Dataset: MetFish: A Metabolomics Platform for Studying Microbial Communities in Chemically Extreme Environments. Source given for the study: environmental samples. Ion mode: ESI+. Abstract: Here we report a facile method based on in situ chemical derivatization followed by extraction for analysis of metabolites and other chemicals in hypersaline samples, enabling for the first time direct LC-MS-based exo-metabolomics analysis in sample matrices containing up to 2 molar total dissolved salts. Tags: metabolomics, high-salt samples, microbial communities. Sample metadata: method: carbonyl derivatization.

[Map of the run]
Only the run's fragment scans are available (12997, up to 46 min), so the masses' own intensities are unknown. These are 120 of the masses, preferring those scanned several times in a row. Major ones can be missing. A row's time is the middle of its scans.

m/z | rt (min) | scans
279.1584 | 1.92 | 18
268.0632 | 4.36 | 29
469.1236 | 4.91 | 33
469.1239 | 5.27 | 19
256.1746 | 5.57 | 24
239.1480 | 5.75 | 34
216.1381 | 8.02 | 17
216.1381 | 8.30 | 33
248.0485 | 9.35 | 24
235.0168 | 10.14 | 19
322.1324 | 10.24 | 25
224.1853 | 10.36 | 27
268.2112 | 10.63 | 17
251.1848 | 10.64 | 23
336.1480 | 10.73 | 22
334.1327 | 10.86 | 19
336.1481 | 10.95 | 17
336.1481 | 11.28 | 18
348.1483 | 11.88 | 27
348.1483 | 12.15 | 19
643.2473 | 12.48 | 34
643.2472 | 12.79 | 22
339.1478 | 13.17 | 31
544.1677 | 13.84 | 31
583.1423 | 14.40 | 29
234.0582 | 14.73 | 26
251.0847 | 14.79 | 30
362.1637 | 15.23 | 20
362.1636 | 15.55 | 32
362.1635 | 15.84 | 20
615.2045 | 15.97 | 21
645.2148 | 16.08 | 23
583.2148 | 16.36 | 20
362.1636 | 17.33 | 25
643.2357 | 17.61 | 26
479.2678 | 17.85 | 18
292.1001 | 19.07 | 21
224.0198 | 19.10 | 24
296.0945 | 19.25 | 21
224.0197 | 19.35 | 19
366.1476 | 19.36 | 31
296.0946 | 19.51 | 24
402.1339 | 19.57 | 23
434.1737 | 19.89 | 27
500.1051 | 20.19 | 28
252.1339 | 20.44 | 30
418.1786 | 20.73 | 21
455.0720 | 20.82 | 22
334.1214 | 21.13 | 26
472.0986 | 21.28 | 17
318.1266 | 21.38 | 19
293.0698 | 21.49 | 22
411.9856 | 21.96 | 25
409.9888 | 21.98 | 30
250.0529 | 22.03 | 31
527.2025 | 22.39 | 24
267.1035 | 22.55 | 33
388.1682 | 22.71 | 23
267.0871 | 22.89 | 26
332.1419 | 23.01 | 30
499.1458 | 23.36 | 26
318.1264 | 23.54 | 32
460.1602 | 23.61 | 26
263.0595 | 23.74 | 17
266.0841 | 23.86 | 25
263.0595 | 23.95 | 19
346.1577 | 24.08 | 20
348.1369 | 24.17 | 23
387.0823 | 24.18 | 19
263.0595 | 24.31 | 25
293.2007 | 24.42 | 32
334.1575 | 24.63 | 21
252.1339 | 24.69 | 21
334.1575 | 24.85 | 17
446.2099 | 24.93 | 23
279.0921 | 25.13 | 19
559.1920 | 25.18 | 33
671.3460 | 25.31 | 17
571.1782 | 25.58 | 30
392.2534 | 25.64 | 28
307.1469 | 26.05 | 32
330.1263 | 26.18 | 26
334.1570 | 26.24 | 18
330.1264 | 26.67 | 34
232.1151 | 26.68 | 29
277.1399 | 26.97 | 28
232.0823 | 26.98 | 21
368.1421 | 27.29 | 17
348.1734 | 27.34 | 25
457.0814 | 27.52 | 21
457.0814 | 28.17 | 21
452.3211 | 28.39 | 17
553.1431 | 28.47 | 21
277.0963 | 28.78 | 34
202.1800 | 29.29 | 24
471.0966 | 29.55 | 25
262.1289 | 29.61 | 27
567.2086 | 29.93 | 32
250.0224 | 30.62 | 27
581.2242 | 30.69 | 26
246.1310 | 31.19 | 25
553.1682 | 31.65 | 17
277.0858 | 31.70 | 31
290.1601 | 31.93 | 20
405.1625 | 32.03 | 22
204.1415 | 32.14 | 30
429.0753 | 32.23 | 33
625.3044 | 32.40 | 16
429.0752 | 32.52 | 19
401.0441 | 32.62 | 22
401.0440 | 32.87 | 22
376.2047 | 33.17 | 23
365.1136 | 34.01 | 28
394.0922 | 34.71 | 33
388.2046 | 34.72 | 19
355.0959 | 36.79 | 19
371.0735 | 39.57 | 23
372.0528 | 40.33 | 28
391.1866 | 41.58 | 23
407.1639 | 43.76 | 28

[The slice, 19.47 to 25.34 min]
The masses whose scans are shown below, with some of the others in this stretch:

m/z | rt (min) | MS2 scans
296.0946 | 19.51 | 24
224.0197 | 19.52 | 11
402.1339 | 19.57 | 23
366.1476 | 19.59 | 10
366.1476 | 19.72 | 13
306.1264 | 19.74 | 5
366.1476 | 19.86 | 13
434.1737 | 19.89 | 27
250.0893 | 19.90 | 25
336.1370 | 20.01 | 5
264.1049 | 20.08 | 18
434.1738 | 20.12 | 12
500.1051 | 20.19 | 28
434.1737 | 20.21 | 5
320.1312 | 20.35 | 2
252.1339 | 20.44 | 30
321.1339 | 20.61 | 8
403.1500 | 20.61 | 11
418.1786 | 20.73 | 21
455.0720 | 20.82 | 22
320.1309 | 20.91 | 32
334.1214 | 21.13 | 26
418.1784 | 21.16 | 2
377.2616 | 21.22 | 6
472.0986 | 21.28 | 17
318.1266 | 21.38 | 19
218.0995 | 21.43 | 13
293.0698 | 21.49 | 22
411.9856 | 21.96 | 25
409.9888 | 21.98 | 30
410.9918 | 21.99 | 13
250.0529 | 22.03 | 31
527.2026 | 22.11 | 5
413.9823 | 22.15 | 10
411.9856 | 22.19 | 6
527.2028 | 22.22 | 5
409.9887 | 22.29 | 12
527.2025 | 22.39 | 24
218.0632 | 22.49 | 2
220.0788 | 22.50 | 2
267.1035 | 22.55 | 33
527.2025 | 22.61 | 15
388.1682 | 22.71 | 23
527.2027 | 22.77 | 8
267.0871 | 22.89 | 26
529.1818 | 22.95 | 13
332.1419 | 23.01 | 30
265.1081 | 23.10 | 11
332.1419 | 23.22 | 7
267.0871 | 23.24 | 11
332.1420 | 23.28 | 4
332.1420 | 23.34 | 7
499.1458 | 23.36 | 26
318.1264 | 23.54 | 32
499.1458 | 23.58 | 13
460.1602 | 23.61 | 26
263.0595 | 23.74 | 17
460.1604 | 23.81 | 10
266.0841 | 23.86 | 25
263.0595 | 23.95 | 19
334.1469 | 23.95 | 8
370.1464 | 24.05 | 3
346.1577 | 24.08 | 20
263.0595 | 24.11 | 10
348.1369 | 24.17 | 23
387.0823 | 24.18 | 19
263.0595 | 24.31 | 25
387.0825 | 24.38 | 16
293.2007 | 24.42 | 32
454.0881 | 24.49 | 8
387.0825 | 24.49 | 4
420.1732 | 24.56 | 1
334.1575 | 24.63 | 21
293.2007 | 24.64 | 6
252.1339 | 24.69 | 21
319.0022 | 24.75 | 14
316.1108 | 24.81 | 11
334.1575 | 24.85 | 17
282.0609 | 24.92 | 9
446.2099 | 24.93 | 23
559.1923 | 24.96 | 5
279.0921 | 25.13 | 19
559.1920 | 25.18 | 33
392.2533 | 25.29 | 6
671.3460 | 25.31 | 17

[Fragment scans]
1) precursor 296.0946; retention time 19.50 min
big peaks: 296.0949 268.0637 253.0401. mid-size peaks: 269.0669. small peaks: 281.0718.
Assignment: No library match. Candidate ion formulas, none certain: C14H18NO4S+ 0.35. Mass differences fit C2H4 to 268.0637.

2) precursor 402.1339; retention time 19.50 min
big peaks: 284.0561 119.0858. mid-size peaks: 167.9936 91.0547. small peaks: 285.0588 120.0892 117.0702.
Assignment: Ion formula probably C19H25NNaO5S+. Another ion of the same compound would help confirm this.
Peak assignments: 91.0547 C7H7+; 119.0858 C9H11+

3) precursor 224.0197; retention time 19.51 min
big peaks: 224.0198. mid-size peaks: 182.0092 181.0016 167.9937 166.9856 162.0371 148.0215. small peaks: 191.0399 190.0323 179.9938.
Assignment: Likely 1-(1,3-benzothiazol-2-ylsulfanyl)propan-2-one, CC(=O)CSc1nc2ccccc2s1 (C10H9NOS2, [M+H]+).
Chance of each structure for C10H9NOS2 [M+H]+: 1-(1,3-benzothiazol-2-ylsulfanyl)propan-2-one, CC(=O)CSc1nc2ccccc2s1 (76%); other (24%)
Peak assignments: 148.0215 C8H6NS+ (C2H4OS lost); 162.0371 C9H8NS+ (CH2OS lost); 167.9937 C7H6NS2+ (C3H4O lost); 179.9938 C8H6NS2+ (C2H4O lost); 182.0092 C8H8NS2+ (C2H2O lost); 190.0323 C10H8NOS+ (H2S lost); 224.0198 C10H10NOS2+ precursor

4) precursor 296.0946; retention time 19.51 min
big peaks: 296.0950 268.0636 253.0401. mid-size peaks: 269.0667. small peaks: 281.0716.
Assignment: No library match. Candidate ion formulas, none certain: C17H15ClN3+ 0.53; C14H18NO4S+ 0.29. If right, neutral C17H14ClN3, [M+H]+. Mass differences fit C2H4 to 268.0636.

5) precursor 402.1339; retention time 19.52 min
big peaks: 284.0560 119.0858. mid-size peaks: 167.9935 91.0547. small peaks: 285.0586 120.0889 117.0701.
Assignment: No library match. Candidate ion formulas, none certain: C24H20NO5+ 0.52. If right, neutral C24H19NO5, [M+H]+. Under C24H20NO5+: assigned product ions: 284.0560 C15H10NO5+, 119.0858 C9H11+, 117.0701 C9H9+, 91.0547 C7H7+.

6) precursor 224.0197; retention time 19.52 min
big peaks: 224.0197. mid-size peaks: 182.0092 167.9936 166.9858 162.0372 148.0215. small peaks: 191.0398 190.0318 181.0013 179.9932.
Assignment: Likely 1-(1,3-benzothiazol-2-ylsulfanyl)propan-2-one, CC(=O)CSc1nc2ccccc2s1 (C10H9NOS2, [M+H]+). Class: Benzothiazoles.
Chance of each structure for C10H9NOS2 [M+H]+: 1-(1,3-benzothiazol-2-ylsulfanyl)propan-2-one, CC(=O)CSc1nc2ccccc2s1 (76%); other (24%)
Peak assignments: 148.0215 C8H6NS+ (C2H4OS lost); 162.0372 C9H8NS+ (CH2OS lost); 167.9936 C7H6NS2+ (C3H4O lost); 179.9932 C8H6NS2+ (C2H4O lost); 182.0092 C8H8NS2+ (C2H2O lost); 190.0318 C10H8NOS+ (H2S lost); 224.0197 C10H10NOS2+ precursor

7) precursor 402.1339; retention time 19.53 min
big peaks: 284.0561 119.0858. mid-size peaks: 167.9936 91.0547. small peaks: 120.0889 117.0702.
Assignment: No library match. Candidate ion formulas, none certain: C24H20NO5+ 0.53. Under C24H20NO5+: fragment formulas: 284.0561 C15H10NO5+, 119.0858 C9H11+, 117.0702 C9H9+, 91.0547 C7H7+.

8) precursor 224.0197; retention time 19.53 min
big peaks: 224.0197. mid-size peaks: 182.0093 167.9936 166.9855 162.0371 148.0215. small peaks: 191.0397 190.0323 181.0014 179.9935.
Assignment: Likely 1-(1,3-benzothiazol-2-ylsulfanyl)propan-2-one, CC(=O)CSc1nc2ccccc2s1 (C10H9NOS2, [M+H]+).
Chance of each structure for C10H9NOS2 [M+H]+: 1-(1,3-benzothiazol-2-ylsulfanyl)propan-2-one, CC(=O)CSc1nc2ccccc2s1 (76%); other (24%)
Peak assignments: 148.0215 C8H6NS+ (C2H4OS lost); 162.0371 C9H8NS+ (CH2OS lost); 167.9936 C7H6NS2+ (C3H4O lost); 179.9935 C8H6NS2+ (C2H4O lost); 182.0093 C8H8NS2+ (C2H2O lost); 190.0323 C10H8NOS+ (H2S lost); 224.0197 C10H10NOS2+ precursor

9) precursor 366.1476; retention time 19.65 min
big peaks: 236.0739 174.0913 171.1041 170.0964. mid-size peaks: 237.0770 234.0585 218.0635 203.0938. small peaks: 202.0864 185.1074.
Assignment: Likely formula C17H23N3O4S ([M+H]+, ion C17H24N3O4S+).
Peak assignments: 185.1074 C12H13N2+; 202.0864 C12H12NO2+; 218.0635 C12H12NOS+; 234.0585 C12H12NO2S+

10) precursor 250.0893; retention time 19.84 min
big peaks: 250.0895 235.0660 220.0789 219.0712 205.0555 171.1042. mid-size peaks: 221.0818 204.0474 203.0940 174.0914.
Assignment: C13H16NO2S+ fits the precursor's mass; [M+H]+ of C13H15NO2S. Structure not assigned.
Peak assignments: 204.0474 C11H10NOS+ (C2H6O lost); 220.0789 C12H14NOS+ (CH2O lost); 250.0895 C13H16NO2S+ precursor

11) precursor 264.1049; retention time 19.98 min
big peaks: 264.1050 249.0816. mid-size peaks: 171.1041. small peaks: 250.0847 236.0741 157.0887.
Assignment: Likely formula C14H17NO2S ([M+H]+, ion C14H18NO2S+).
Chance of each structure for C14H17NO2S [M+H]+: 5-ethylsulfonyl-N,N-dimethylnaphthalen-1-amine, CCS(=O)(=O)c1cccc2c(N(C)C)cccc12 (10%); CCS(=O)(=O)c1ccc2cc(N(C)C)ccc2c1 (in silico) (3%); other (87%)
Peak assignments: 236.0741 C12H14NO2S+ (C2H4 lost); 264.1050 C14H18NO2S+ precursor

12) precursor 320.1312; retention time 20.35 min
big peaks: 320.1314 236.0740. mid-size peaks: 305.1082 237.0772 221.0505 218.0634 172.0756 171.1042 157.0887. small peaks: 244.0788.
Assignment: Likely formula C17H21NO3S ([M+H]+, ion C17H22NO3S+).
Chance of each structure for C17H21NO3S [M+H]+: CC(=O)CC(C)S(=O)(=O)c1cccc2c(N(C)C)cccc12 (in silico) (11%); other (89%)
Peak assignments: 172.0756 C11H10NO+; 218.0634 C12H12NOS+; 236.0740 C12H14NO2S+ (C5H8O lost); 320.1314 C17H22NO3S+ precursor

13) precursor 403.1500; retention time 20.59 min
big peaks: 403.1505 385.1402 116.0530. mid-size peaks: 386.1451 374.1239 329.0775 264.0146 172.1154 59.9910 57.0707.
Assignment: Ion C21H24FN2O3S+; neutral C21H23FN2O3S, RDBE 11; structure open.
Peak assignments: 57.0707 C4H9+; 59.9910 CH2NS+; 116.0530 C5H10NS+; 264.0146 C12H7FNO3S+; 329.0775 C17H14FN2O2S+ (C4H10O lost); 374.1239 C20H21FNO3S+ (CH3N lost); 385.1402 C21H22FN2O2S+ (H2O lost); 403.1505 C21H24FN2O3S+ precursor

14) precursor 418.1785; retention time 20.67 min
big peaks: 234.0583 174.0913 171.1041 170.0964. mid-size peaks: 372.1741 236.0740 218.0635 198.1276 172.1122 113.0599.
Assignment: Likely formula C21H27N3O4S ([M+H]+, ion C21H28N3O4S+). Class: Naphthalenes.
Peak assignments: 113.0599 C6H9O2+; 172.1122 C12H14N+; 198.1276 C14H16N+; 218.0635 C12H12NOS+; 234.0583 C12H12NO2S+; 372.1741 C20H26N3O2S+ (CH2O2 lost)

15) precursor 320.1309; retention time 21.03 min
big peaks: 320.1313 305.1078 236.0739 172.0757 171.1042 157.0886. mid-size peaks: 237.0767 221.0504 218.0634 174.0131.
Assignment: Likely formula C17H21NO3S ([M+H]+, ion C17H22NO3S+).
Chance of each structure for C17H21NO3S [M+H]+: CC(=O)CC(C)S(=O)(=O)c1cccc2c(N(C)C)cccc12 (in silico) (11%); other (89%)
Peak assignments: 172.0757 C11H10NO+; 218.0634 C12H12NOS+; 236.0739 C12H14NO2S+ (C5H8O lost); 320.1313 C17H22NO3S+ precursor

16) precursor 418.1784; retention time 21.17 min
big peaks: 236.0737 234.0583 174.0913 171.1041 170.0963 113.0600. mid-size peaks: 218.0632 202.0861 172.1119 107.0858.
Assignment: Likely formula C21H27N3O4S ([M+H]+, ion C21H28N3O4S+).
Peak assignments: 107.0858 C8H11+; 113.0600 C6H9O2+; 172.1119 C12H14N+; 202.0861 C12H12NO2+; 234.0583 C12H12NO2S+

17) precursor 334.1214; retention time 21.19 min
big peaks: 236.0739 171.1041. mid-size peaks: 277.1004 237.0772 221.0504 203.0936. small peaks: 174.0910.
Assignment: Likely formula C16H19N3O3S ([M+H]+, ion C16H20N3O3S+). Class: Naphthalenes.
Peak assignments: 277.1004 C14H17N2O2S+ (C2H3NO lost)

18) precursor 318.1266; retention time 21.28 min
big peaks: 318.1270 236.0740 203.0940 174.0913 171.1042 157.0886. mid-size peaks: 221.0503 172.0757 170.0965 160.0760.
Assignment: Likely formula C16H19N3O2S ([M+H]+, ion C16H20N3O2S+).
Peak assignments: 160.0760 C10H10NO+; 172.0757 C11H10NO+; 236.0740 C12H14NO2S+ (C4H6N2 lost); 318.1270 C16H20N3O2S+ precursor

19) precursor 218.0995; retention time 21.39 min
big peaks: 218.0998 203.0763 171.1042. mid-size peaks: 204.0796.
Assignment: Likely formula C13H15NS ([M+H]+, ion C13H16NS+).

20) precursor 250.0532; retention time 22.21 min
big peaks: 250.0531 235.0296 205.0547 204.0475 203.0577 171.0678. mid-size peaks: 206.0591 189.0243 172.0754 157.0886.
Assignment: Likely formula C12H11NO3S ([M+H]+, ion C12H12NO3S+).
Peak assignments: 172.0754 C11H10NO+ (CH2O2S lost); 204.0475 C11H10NOS+ (CH2O2 lost); 250.0531 C12H12NO3S+ precursor

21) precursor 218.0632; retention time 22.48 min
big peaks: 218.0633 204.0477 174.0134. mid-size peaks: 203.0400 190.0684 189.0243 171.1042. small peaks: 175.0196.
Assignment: Ion formula probably C12H12NOS+.
Peak assignments: 190.0684 C11H12NS+ (CO lost); 204.0477 C11H10NOS+ (CH2 lost); 218.0633 C12H12NOS+ precursor

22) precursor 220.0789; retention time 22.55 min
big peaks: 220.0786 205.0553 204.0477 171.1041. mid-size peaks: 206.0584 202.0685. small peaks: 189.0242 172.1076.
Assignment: The ion is C12H14NOS+.
Peak assignments: 202.0685 C12H12NS+ (H2O lost); 204.0477 C11H10NOS+ (CH4 lost); 220.0786 C12H14NOS+ precursor

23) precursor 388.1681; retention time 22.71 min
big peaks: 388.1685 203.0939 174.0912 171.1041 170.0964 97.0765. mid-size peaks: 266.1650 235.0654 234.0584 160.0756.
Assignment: Likely formula C20H25N3O3S ([M+H]+, ion C20H26N3O3S+).
Peak assignments: 97.0765 C5H9N2+; 160.0756 C10H10NO+; 234.0584 C12H12NO2S+; 266.1650 C17H20N3+; 388.1685 C20H26N3O3S+ precursor

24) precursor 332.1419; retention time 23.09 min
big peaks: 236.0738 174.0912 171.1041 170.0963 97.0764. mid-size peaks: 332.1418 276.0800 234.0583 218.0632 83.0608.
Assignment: Likely formula C17H21N3O2S ([M+H]+, ion C17H22N3O2S+).
Peak assignments: 83.0608 C4H7N2+; 97.0764 C5H9N2+; 218.0632 C12H12NOS+; 234.0583 C12H12NO2S+ (C5H10N2 lost); 236.0738 C12H14NO2S+ (C5H8N2 lost); 276.0800 C13H14N3O2S+ (C4H8 lost); 332.1418 C17H22N3O2S+ precursor

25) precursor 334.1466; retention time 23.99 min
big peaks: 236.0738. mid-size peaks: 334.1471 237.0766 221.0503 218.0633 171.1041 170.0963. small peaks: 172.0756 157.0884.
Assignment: Likely formula C18H23NO3S ([M+H]+, ion C18H24NO3S+). Class: Naphthalenes.
Peak assignments: 218.0633 C12H12NOS+; 236.0738 C12H14NO2S+ (C6H10O lost); 334.1471 C18H24NO3S+ precursor

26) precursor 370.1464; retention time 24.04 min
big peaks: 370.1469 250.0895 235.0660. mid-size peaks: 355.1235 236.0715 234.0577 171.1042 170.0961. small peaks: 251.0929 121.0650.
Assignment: Ion formula probably C21H24NO3S+.

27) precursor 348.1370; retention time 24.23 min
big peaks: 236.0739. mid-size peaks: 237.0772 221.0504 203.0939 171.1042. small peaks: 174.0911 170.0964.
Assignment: Likely formula C17H21N3O3S ([M+H]+, ion C17H22N3O3S+).

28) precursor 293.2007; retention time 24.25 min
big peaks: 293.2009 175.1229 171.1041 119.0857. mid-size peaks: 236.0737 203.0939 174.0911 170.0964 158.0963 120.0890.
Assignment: Likely formula C20H24N2 ([M+H]+, ion C20H25N2+).
Peak assignments: 119.0857 C9H11+; 158.0963 C11H12N+; 175.1229 C11H15N2+; 293.2009 C20H25N2+ precursor

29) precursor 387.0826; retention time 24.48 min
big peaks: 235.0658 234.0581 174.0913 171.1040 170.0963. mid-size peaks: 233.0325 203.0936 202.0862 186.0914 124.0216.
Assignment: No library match. Candidate ion formulas, none certain: C19H19N2O3S2+ 0.24; C18H15N2O8+ 0.18.

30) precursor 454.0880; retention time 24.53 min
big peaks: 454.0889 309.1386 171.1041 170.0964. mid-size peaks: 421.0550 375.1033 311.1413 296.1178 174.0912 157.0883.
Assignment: Likely formula C22H19N3O4S2 ([M+H]+, ion C22H20N3O4S2+).
Peak assignments: 296.1178 C20H14N3+; 454.0889 C22H20N3O4S2+ precursor

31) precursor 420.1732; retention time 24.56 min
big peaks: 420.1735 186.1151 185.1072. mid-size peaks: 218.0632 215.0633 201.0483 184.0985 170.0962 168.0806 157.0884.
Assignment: Ion formula probably C24H26N3O2S+.
Peak assignments: 185.1072 C12H13N2+; 201.0483 C11H9N2S+; 420.1735 C24H26N3O2S+ precursor

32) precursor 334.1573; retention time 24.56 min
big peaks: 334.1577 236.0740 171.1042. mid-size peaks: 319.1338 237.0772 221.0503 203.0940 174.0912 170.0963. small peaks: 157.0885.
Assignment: Likely formula C17H23N3O2S ([M+H]+, ion C17H24N3O2S+).
Peak assignments: 236.0740 C12H14NO2S+ (C5H10N2 lost); 334.1577 C17H24N3O2S+ precursor

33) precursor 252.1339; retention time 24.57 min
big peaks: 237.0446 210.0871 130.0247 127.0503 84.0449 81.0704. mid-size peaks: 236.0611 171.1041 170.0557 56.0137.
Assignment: Likely formula C12H17N3O3 ([M+H]+, ion C12H18N3O3+).
Chance of each structure for C12H17N3O3 [M+H]+: 1,3-bis(prop-2-enyl)-5-propyl-1,3,5-triazinane-2,4,6-trione, C=CCn1c(=O)n(CC=C)c(=O)n(CCC)c1=O (13%); C=CCn1c(=O)n(CC=C)c(=O)n(C(C)C)c1=O (9%); 2,4-bis(prop-2-enoxy)-6-propoxy-1,3,5-triazine, C=CCOc1nc(OCC=C)nc(OCCC)n1 (5%); other (73%)
Peak assignments: 56.0137 C2H2NO+; 81.0704 C6H9+; 84.0449 C4H6NO+; 127.0503 C5H7N2O2+; 130.0247 C3H4N3O3+; 170.0557 C6H8N3O3+ (C6H10 lost); 210.0871 C9H12N3O3+ (C3H6 lost)

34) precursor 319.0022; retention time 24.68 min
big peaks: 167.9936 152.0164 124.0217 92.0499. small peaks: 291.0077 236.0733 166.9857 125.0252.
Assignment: Ion formula probably C14H11N2OS3+.
Peak assignments: 92.0499 C6H6N+; 124.0217 C6H6NS+; 152.0164 C7H6NOS+; 167.9936 C7H6NS2+; 291.0077 C13H11N2S3+ (CO lost)

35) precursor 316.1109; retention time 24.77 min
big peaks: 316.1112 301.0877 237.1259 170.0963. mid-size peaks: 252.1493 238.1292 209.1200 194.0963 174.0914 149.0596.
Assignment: Likely formula C16H17N3O2S ([M+H]+, ion C16H18N3O2S+).
Peak assignments: 149.0596 C9H9O2+; 252.1493 C16H18N3+ (O2S lost); 316.1112 C16H18N3O2S+ precursor

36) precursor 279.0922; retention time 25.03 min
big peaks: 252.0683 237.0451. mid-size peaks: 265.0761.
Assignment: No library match. Candidate ion formulas, none certain: C19H16Cl+ 0.44. Mass differences fit C3H6 to 237.0451.

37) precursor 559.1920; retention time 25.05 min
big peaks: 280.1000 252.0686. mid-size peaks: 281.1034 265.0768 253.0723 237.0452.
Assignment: Ion formula probably C28H35N2O6S2+.

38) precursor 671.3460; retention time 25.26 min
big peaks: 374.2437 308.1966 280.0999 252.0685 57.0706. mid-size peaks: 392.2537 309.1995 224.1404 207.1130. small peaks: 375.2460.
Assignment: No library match. Candidate ion formulas, none certain: C41H48N2NaO5+ 0.25. Low-mass fragments fit 57.0706 C4H9+.

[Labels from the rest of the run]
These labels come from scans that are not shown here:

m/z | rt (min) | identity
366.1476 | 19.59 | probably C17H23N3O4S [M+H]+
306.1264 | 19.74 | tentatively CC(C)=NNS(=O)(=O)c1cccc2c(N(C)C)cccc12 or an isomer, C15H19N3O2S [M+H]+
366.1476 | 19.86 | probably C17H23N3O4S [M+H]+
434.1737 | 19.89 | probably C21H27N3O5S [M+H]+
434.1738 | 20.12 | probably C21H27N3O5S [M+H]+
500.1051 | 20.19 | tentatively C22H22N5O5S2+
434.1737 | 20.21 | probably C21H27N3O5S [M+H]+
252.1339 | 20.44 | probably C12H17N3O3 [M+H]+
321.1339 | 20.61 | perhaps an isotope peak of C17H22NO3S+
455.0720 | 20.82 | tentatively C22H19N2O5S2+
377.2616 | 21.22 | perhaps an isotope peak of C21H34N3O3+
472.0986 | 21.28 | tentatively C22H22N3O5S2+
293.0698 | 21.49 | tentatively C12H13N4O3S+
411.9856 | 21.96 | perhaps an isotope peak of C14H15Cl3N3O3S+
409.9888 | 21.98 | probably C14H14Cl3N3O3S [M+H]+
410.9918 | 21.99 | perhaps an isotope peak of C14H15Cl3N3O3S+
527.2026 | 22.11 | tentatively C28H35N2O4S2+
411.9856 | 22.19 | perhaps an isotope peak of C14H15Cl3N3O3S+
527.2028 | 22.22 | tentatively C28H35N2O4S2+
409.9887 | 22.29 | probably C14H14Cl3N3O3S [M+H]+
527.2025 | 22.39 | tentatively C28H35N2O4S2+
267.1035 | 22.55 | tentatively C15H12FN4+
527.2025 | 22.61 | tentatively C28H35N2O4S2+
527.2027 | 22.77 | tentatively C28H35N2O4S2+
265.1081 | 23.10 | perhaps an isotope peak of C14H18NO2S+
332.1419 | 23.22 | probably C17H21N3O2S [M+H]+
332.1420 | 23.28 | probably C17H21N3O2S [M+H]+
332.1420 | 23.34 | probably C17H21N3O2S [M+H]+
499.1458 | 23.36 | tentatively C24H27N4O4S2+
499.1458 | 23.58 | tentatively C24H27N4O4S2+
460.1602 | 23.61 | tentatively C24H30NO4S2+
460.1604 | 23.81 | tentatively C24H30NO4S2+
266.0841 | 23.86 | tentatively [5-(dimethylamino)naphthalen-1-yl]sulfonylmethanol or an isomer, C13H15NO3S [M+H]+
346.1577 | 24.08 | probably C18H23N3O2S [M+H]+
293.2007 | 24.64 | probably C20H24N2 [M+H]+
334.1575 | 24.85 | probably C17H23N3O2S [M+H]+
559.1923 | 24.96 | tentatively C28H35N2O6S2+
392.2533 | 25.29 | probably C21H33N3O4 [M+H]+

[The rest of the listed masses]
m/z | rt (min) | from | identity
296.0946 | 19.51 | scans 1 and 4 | no label
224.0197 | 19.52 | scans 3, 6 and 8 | likely 1-(1,3-benzothiazol-2-ylsulfanyl)propan-2-one, C10H9NOS2 [M+H]+, usually a lab contaminant
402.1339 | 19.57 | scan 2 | tentatively C19H25NNaO5S+
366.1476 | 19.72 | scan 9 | probably C17H23N3O4S [M+H]+
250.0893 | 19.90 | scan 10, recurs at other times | probably C13H15NO2S [M+H]+ (perhaps background, or a peak's tail)
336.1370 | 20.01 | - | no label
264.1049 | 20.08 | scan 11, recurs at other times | probably C14H17NO2S [M+H]+ (perhaps background, or a peak's tail)
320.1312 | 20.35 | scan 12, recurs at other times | probably C17H21NO3S [M+H]+ (perhaps background, or a peak's tail)
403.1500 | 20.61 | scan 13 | C21H24FN2O3S+
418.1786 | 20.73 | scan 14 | probably C21H27N3O4S [M+H]+
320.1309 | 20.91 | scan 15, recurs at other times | probably C17H21NO3S [M+H]+ (perhaps background, or a peak's tail)
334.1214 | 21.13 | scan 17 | probably C16H19N3O3S [M+H]+
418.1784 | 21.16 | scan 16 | probably C21H27N3O4S [M+H]+
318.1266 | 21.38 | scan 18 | probably C16H19N3O2S [M+H]+
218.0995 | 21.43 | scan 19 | probably C13H15NS [M+H]+
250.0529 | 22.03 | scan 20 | probably C12H11NO3S [M+H]+
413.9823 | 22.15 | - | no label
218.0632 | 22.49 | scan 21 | tentatively C12H12NOS+
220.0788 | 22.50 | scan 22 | C12H14NOS+
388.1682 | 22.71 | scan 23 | probably C20H25N3O3S [M+H]+
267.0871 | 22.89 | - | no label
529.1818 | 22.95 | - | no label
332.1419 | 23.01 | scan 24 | probably C17H21N3O2S [M+H]+
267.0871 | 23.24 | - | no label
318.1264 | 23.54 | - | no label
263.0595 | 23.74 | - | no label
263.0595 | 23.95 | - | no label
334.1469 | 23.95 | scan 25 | probably C18H23NO3S [M+H]+
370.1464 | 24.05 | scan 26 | tentatively C21H24NO3S+
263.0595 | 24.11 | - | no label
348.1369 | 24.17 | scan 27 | probably C17H21N3O3S [M+H]+
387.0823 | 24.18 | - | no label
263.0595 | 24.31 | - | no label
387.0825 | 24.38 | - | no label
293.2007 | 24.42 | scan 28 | probably C20H24N2 [M+H]+
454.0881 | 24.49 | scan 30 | probably C22H19N3O4S2 [M+H]+
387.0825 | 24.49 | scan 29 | no label
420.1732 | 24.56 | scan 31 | tentatively C24H26N3O2S+
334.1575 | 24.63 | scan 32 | probably C17H23N3O2S [M+H]+
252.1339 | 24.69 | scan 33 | probably C12H17N3O3 [M+H]+
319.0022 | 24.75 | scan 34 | tentatively C14H11N2OS3+
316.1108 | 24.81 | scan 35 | probably C16H17N3O2S [M+H]+
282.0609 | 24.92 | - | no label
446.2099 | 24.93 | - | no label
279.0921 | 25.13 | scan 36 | no label
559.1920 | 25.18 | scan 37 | tentatively C28H35N2O6S2+
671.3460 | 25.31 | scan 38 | no label